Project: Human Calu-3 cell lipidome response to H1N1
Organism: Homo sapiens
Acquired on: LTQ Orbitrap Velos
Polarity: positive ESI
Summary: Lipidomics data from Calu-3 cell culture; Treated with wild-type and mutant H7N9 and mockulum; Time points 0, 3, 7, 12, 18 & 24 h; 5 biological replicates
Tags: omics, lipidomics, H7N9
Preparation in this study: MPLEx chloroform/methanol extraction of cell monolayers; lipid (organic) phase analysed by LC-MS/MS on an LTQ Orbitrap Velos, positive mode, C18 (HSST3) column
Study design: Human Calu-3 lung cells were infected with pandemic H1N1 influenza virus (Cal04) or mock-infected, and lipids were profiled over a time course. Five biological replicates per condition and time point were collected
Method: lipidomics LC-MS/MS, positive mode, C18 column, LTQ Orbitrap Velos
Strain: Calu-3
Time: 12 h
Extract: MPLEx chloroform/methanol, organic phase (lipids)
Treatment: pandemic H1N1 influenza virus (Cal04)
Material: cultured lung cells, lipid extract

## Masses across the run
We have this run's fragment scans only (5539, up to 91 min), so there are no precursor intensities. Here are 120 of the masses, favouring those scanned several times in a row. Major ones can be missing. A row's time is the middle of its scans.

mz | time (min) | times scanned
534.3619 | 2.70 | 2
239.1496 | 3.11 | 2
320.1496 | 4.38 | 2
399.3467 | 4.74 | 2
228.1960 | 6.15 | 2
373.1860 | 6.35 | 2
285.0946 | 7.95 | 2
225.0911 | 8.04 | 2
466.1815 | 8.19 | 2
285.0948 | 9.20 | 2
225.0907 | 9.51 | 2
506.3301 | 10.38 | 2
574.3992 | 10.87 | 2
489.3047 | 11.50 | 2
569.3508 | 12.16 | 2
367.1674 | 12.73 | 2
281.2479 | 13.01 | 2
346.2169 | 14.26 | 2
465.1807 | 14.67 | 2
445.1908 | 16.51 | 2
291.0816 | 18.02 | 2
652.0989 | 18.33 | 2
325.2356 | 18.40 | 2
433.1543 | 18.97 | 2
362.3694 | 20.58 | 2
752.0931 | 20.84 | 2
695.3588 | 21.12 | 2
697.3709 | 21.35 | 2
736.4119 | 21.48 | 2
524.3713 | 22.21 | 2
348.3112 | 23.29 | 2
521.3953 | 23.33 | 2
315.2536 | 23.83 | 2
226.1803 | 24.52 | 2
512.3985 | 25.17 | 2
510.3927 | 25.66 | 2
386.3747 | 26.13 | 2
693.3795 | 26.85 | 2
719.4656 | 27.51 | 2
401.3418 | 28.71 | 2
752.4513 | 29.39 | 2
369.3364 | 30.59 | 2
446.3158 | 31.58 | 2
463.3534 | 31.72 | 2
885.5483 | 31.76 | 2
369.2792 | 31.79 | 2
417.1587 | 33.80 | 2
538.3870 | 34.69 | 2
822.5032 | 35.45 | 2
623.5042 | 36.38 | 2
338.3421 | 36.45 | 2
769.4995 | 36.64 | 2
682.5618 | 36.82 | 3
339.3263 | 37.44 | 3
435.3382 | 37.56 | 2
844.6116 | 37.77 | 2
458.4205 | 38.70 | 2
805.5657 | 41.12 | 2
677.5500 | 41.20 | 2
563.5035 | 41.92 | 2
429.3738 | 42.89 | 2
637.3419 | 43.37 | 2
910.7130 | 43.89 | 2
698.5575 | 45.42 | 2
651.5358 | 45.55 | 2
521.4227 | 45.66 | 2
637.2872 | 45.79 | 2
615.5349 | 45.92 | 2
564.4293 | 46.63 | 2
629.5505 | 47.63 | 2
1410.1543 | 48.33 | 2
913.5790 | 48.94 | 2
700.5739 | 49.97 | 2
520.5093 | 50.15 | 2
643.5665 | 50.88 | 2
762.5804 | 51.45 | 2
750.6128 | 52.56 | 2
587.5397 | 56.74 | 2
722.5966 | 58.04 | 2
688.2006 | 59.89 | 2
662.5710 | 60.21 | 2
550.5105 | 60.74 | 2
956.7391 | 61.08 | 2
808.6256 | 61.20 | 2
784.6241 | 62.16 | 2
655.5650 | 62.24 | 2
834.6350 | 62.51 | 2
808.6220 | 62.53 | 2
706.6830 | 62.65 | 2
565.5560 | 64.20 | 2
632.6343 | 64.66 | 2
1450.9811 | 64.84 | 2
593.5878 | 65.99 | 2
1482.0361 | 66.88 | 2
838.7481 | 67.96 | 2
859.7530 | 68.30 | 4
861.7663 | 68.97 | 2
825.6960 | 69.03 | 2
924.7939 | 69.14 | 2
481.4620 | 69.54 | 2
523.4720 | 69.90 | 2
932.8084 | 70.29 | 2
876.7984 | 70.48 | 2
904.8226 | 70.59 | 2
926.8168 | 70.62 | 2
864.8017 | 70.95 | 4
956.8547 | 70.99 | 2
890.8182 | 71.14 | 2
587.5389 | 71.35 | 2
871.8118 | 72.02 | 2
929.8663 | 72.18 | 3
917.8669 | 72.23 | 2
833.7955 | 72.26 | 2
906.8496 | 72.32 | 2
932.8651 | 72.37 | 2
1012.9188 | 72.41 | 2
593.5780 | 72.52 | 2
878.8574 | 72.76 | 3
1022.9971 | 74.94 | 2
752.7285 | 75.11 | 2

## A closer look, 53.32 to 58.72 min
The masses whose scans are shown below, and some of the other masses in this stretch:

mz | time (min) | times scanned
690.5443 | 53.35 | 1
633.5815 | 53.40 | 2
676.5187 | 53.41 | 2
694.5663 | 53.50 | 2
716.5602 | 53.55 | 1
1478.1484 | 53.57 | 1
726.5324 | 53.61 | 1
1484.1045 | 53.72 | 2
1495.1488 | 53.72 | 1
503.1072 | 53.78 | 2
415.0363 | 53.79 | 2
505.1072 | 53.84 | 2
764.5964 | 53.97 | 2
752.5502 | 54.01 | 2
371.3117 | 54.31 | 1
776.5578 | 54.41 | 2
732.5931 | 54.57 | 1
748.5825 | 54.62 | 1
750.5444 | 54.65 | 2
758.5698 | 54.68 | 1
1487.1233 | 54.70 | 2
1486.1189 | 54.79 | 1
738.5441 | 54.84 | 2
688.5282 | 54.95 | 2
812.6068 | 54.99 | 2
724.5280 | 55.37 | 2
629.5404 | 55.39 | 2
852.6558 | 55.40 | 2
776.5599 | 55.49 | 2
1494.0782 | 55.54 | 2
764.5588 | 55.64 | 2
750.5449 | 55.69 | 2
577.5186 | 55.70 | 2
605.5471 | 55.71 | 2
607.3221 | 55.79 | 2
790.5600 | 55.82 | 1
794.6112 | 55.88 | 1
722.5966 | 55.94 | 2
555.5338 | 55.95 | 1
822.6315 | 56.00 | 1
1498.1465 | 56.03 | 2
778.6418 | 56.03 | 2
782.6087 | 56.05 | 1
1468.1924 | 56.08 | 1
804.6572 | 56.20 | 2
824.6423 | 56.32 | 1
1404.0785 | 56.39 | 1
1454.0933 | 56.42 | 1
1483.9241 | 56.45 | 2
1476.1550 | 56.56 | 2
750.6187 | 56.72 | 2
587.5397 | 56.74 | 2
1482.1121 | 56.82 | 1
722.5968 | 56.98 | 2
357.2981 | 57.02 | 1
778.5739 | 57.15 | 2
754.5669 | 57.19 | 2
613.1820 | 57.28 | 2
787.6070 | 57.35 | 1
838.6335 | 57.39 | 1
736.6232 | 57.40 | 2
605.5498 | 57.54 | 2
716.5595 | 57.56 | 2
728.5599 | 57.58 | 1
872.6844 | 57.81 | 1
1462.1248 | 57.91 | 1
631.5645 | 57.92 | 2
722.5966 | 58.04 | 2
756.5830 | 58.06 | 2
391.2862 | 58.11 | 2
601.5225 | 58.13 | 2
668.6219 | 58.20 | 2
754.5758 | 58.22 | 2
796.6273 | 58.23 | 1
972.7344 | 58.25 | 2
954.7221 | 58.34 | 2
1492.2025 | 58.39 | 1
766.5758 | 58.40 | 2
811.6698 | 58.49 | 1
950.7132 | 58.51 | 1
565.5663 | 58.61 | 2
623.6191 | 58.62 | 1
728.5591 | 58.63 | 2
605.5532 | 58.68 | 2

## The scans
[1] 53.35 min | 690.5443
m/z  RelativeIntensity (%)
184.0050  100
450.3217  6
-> Ion formula probably C38H77NO7P+. A better scan would help confirm this. Some main peaks are unassigned, so the spectrum may be mixed.

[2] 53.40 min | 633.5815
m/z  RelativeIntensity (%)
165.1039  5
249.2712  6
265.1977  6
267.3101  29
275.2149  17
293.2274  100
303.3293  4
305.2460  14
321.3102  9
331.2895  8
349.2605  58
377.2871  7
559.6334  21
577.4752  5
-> Ion formula probably C41H77O4+. A better scan would help confirm this.

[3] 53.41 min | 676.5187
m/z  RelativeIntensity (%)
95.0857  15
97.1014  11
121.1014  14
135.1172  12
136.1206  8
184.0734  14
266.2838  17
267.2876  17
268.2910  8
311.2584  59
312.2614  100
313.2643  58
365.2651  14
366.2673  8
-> Small ions: 135.1172 C10H15+, 121.1014 C9H13+, 97.1014 C7H13+, 95.0857 C7H11+.

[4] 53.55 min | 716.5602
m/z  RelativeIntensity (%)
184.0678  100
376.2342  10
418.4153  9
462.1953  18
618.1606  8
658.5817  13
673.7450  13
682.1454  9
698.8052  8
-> Ion formula probably C40H79NO7P+. Some main peaks are unassigned, so the spectrum may be mixed.

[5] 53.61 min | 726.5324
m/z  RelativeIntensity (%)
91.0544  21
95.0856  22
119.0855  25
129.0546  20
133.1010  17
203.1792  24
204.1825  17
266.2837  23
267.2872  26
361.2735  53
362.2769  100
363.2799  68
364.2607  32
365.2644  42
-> Small ions: 133.1010 C10H13+, 119.0855 C9H11+, 95.0856 C7H11+, 91.0544 C7H7+.

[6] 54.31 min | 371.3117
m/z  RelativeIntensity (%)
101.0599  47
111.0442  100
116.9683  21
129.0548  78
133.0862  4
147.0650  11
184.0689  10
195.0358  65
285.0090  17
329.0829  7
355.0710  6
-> Small ions: 129.0548 C6H9O3+, 111.0442 C6H7O2+, 101.0599 C5H9O2+.

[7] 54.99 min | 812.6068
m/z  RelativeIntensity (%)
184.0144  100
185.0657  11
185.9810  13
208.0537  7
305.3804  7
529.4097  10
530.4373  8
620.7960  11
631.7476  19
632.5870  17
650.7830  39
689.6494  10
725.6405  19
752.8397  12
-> Ion formula probably C46H85NO8P+. What was isolated is the M+2 isotope of that ion.

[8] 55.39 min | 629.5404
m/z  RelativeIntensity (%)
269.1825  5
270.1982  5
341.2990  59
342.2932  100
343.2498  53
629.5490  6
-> Ion formula probably C41H71O4+. What was isolated is the M+2 isotope of that ion.

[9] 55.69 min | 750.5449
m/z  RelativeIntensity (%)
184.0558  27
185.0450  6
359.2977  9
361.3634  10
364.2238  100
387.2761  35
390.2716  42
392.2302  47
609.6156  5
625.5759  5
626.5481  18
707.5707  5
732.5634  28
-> Ion formula C43H77NO7P+; adduct and structure open. A better scan would help confirm this.

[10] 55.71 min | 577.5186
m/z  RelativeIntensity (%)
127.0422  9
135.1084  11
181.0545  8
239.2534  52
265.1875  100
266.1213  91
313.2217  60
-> Ion formula C37H69O4+; adduct and structure open. A better scan would help confirm this.

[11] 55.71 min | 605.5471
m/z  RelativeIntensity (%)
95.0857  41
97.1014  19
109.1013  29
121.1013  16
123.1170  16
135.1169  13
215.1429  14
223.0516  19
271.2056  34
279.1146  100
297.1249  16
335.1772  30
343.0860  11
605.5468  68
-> Small ions: 135.1169 C10H15+, 123.1170 C9H15+, 121.1013 C9H13+, 109.1013 C8H13+, 97.1014 C7H13+, 95.0857 C7H11+. Tentative formulas, best first: C34H73N2O6+, score 0.08.

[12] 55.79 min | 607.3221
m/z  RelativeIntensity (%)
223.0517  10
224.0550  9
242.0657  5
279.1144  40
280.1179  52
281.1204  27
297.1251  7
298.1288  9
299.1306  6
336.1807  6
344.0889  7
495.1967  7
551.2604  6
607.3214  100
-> Ion formula probably C33H51O6P2+. What was isolated is the M+2 isotope of that ion.

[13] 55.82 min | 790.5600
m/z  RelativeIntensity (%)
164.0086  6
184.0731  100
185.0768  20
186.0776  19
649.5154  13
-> Tentatively the lipid PS 36:1 (C42H80NO10P, [M+H]+). This spectrum alone may not be enough to confirm it. Confidence 0.59.
Peaks:
184.0731 C5H15NO4P+
649.5154 C36H74O7P+

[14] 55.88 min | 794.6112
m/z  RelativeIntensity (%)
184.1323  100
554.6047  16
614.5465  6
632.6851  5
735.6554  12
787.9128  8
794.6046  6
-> Ion formula probably C46H85NO7P+. A better scan would help confirm this.

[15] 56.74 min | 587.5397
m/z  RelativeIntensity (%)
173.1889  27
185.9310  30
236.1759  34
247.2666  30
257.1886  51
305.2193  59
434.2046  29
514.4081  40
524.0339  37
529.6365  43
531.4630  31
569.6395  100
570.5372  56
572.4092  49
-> Ion formula probably C39H71O3+. A better scan would help confirm this. Some main peaks are unassigned, so the spectrum may be mixed.

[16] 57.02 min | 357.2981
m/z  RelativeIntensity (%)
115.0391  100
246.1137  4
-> C21H41O4+; most likely C21H40O4 as [M+H]+. No structure assigned. A better scan would help confirm this. Confidence 0.79.
Peaks:
115.0391 C5H7O3+

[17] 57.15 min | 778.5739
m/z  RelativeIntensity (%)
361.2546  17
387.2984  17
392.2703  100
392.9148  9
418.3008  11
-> Ion formula probably C45H81NO7P+. Confidence 0.68.
Peaks:
361.2546 C26H33O+

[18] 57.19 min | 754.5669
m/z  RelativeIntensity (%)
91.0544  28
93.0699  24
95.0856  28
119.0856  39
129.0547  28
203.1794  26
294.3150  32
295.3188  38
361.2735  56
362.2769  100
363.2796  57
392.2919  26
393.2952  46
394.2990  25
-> Small ions: 129.0547 C6H9O3+, 119.0856 C9H11+, 95.0856 C7H11+, 93.0699 C7H9+, 91.0544 C7H7+.

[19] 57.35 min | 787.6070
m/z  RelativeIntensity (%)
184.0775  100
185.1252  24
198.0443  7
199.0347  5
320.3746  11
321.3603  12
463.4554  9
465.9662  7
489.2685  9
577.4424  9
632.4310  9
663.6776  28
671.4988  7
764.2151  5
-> Ion formula probably C44H85NO8P+. What was isolated is the M+1 isotope of that ion.

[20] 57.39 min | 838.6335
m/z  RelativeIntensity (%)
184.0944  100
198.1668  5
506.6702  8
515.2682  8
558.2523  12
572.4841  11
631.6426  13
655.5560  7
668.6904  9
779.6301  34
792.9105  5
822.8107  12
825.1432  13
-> Ion formula probably C48H89NO8P+. A better scan would help confirm this.

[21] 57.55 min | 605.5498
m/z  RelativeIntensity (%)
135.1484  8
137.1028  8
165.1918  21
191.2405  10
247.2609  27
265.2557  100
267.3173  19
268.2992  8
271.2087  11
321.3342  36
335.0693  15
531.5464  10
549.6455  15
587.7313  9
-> Ion formula probably C39H73O4+.

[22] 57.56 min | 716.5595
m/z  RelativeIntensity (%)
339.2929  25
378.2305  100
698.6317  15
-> Ion formula probably C40H79NO7P+. Confidence 0.74.
Peaks:
339.2929 C24H37N+•
378.2305 C22H35O3P+•

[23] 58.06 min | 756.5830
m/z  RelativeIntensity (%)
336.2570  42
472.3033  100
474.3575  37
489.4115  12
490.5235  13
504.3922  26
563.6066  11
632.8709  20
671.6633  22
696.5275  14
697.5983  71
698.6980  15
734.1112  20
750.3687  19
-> Ion formula probably C43H81NO7P+. What was isolated is the M+2 isotope of that ion.

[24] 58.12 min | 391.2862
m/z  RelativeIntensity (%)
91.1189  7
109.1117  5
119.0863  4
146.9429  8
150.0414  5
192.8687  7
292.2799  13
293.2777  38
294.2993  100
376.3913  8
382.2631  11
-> Ion formula C24H39O4+; adduct and structure open. A better scan would help confirm this. Some main peaks are unassigned, so the spectrum may be mixed.

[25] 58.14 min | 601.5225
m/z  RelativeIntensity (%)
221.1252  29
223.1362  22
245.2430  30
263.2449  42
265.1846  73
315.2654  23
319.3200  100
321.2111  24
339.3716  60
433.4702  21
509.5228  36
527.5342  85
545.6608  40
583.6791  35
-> Ion formula probably C39H69O4+. A better scan would help confirm this.

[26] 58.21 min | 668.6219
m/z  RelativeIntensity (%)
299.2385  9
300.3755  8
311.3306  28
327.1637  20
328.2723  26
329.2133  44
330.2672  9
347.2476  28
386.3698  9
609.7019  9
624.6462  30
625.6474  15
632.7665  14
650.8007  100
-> Ion formula probably C41H82NO5+. A better scan would help confirm this.

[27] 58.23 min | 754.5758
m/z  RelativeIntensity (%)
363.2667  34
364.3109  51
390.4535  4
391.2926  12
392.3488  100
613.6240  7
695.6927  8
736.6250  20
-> Ion formula C43H81NO7P+; adduct and structure open. A better scan would help confirm this.

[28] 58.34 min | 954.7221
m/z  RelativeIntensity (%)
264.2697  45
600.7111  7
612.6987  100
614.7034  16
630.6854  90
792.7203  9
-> Ion formula C54H100NO12+; adduct and structure open. A better scan would help confirm this.

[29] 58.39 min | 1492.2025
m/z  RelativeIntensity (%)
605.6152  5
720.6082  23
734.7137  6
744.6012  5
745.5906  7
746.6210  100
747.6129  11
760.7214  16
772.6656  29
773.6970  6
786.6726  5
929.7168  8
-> Ion formula probably C84H169N2O14P2+. Another ion of the same compound would help confirm this. Some main peaks are unassigned, so the spectrum may be mixed.

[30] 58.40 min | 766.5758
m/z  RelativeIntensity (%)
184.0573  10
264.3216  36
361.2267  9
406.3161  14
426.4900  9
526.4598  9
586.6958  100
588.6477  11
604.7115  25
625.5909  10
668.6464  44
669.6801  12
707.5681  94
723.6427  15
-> Ion formula probably C44H81NO7P+. Some main peaks are unassigned, so the spectrum may be mixed.

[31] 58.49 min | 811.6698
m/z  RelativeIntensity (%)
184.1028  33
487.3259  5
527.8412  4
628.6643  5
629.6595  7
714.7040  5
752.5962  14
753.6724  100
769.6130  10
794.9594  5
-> Ion formula probably C47H92N2O6P+. A better scan would help confirm this.

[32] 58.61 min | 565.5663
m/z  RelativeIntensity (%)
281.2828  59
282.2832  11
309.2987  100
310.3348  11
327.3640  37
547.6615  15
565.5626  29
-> Ion formula C36H73N2O2+; adduct and structure open. A better scan would help confirm this.

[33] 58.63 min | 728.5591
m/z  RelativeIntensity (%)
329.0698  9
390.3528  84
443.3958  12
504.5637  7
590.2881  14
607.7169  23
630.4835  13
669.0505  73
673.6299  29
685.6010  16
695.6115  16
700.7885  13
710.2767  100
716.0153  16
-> Ion formula C41H79NO7P+; adduct and structure open. A better scan would help confirm this.

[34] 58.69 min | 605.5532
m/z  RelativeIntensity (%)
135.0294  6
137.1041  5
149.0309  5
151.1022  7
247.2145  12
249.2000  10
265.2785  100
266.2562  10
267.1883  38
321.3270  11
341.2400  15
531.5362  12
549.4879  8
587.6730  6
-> Ion formula C39H73O4+; adduct and structure open. A better scan would help confirm this.

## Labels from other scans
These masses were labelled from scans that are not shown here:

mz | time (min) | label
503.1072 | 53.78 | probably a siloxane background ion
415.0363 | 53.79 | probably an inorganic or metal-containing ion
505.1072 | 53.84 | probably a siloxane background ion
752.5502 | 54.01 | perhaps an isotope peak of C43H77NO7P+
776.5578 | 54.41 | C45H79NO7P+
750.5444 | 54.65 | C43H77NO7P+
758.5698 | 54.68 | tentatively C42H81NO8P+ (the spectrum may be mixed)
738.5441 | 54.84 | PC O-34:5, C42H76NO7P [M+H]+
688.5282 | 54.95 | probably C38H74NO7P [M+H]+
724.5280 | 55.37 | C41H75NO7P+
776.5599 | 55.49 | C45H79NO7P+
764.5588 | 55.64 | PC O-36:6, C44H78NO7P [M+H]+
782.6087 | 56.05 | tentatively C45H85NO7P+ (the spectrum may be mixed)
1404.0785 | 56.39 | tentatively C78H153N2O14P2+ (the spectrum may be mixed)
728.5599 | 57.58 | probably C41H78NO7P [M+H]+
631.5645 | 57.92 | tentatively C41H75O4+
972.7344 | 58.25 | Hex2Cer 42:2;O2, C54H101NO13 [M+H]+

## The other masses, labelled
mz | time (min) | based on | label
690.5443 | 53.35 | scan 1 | tentatively C38H77NO7P+ (the spectrum may be mixed)
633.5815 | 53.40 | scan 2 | tentatively C41H77O4+
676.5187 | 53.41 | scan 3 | unknown
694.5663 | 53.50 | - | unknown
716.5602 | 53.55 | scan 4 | tentatively C40H79NO7P+ (the spectrum may be mixed)
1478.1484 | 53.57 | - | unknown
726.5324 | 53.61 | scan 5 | unknown
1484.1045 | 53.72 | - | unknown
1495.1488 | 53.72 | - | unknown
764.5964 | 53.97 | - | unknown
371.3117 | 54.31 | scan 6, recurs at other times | unknown (perhaps background, or a peak's tail)
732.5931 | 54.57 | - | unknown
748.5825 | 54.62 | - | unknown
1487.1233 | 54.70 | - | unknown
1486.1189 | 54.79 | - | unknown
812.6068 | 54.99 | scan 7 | perhaps an isotope peak of C46H85NO8P+
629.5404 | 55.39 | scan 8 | perhaps an isotope peak of C41H71O4+
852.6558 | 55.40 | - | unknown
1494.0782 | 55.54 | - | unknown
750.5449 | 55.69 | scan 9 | probably C43H77NO7P+
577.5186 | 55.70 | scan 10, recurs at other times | probably C37H69O4+ (perhaps background, or a peak's tail)
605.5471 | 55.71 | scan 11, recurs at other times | unknown (perhaps background, or a peak's tail)
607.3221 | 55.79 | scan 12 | perhaps an isotope peak of C33H51O6P2+
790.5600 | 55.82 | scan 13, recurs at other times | tentatively PS 36:1, C42H80NO10P [M+H]+ (perhaps background, or a peak's tail)
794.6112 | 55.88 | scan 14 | tentatively C46H85NO7P+
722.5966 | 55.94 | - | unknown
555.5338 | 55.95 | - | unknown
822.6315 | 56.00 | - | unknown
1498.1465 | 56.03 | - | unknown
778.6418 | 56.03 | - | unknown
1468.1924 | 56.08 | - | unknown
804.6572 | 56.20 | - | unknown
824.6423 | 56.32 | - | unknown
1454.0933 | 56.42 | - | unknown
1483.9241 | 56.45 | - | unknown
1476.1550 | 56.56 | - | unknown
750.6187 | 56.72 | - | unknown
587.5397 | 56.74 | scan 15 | tentatively C39H71O3+ (the spectrum may be mixed)
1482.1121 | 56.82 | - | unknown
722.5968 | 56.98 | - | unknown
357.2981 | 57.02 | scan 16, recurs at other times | probably C21H40O4 [M+H]+ (perhaps background, or a peak's tail)
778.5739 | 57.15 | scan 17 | tentatively C45H81NO7P+
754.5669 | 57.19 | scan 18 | unknown
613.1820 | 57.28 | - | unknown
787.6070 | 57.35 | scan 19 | perhaps an isotope peak of C44H85NO8P+
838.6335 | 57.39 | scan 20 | tentatively C48H89NO8P+
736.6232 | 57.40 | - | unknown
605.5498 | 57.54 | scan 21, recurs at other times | tentatively C39H73O4+ (perhaps background, or a peak's tail)
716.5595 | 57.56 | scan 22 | tentatively C40H79NO7P+
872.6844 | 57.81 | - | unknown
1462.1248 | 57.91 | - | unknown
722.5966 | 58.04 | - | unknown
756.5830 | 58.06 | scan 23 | perhaps an isotope peak of C43H81NO7P+
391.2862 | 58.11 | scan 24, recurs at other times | probably C24H39O4+ (the spectrum may be mixed) (perhaps background, or a peak's tail)
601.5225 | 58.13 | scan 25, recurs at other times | tentatively C39H69O4+ (perhaps background, or a peak's tail)
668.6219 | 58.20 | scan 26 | tentatively C41H82NO5+
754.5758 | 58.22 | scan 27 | probably C43H81NO7P+
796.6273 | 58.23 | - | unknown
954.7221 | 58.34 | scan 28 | probably C54H100NO12+
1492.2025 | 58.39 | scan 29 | tentatively C84H169N2O14P2+ (the spectrum may be mixed)
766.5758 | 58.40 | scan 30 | tentatively C44H81NO7P+ (the spectrum may be mixed)
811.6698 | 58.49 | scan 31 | tentatively C47H92N2O6P+
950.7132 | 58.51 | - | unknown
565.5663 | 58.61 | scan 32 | probably C36H73N2O2+
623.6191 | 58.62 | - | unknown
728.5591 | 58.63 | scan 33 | probably C41H79NO7P+
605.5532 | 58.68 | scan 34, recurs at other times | probably C39H73O4+ (perhaps background, or a peak's tail)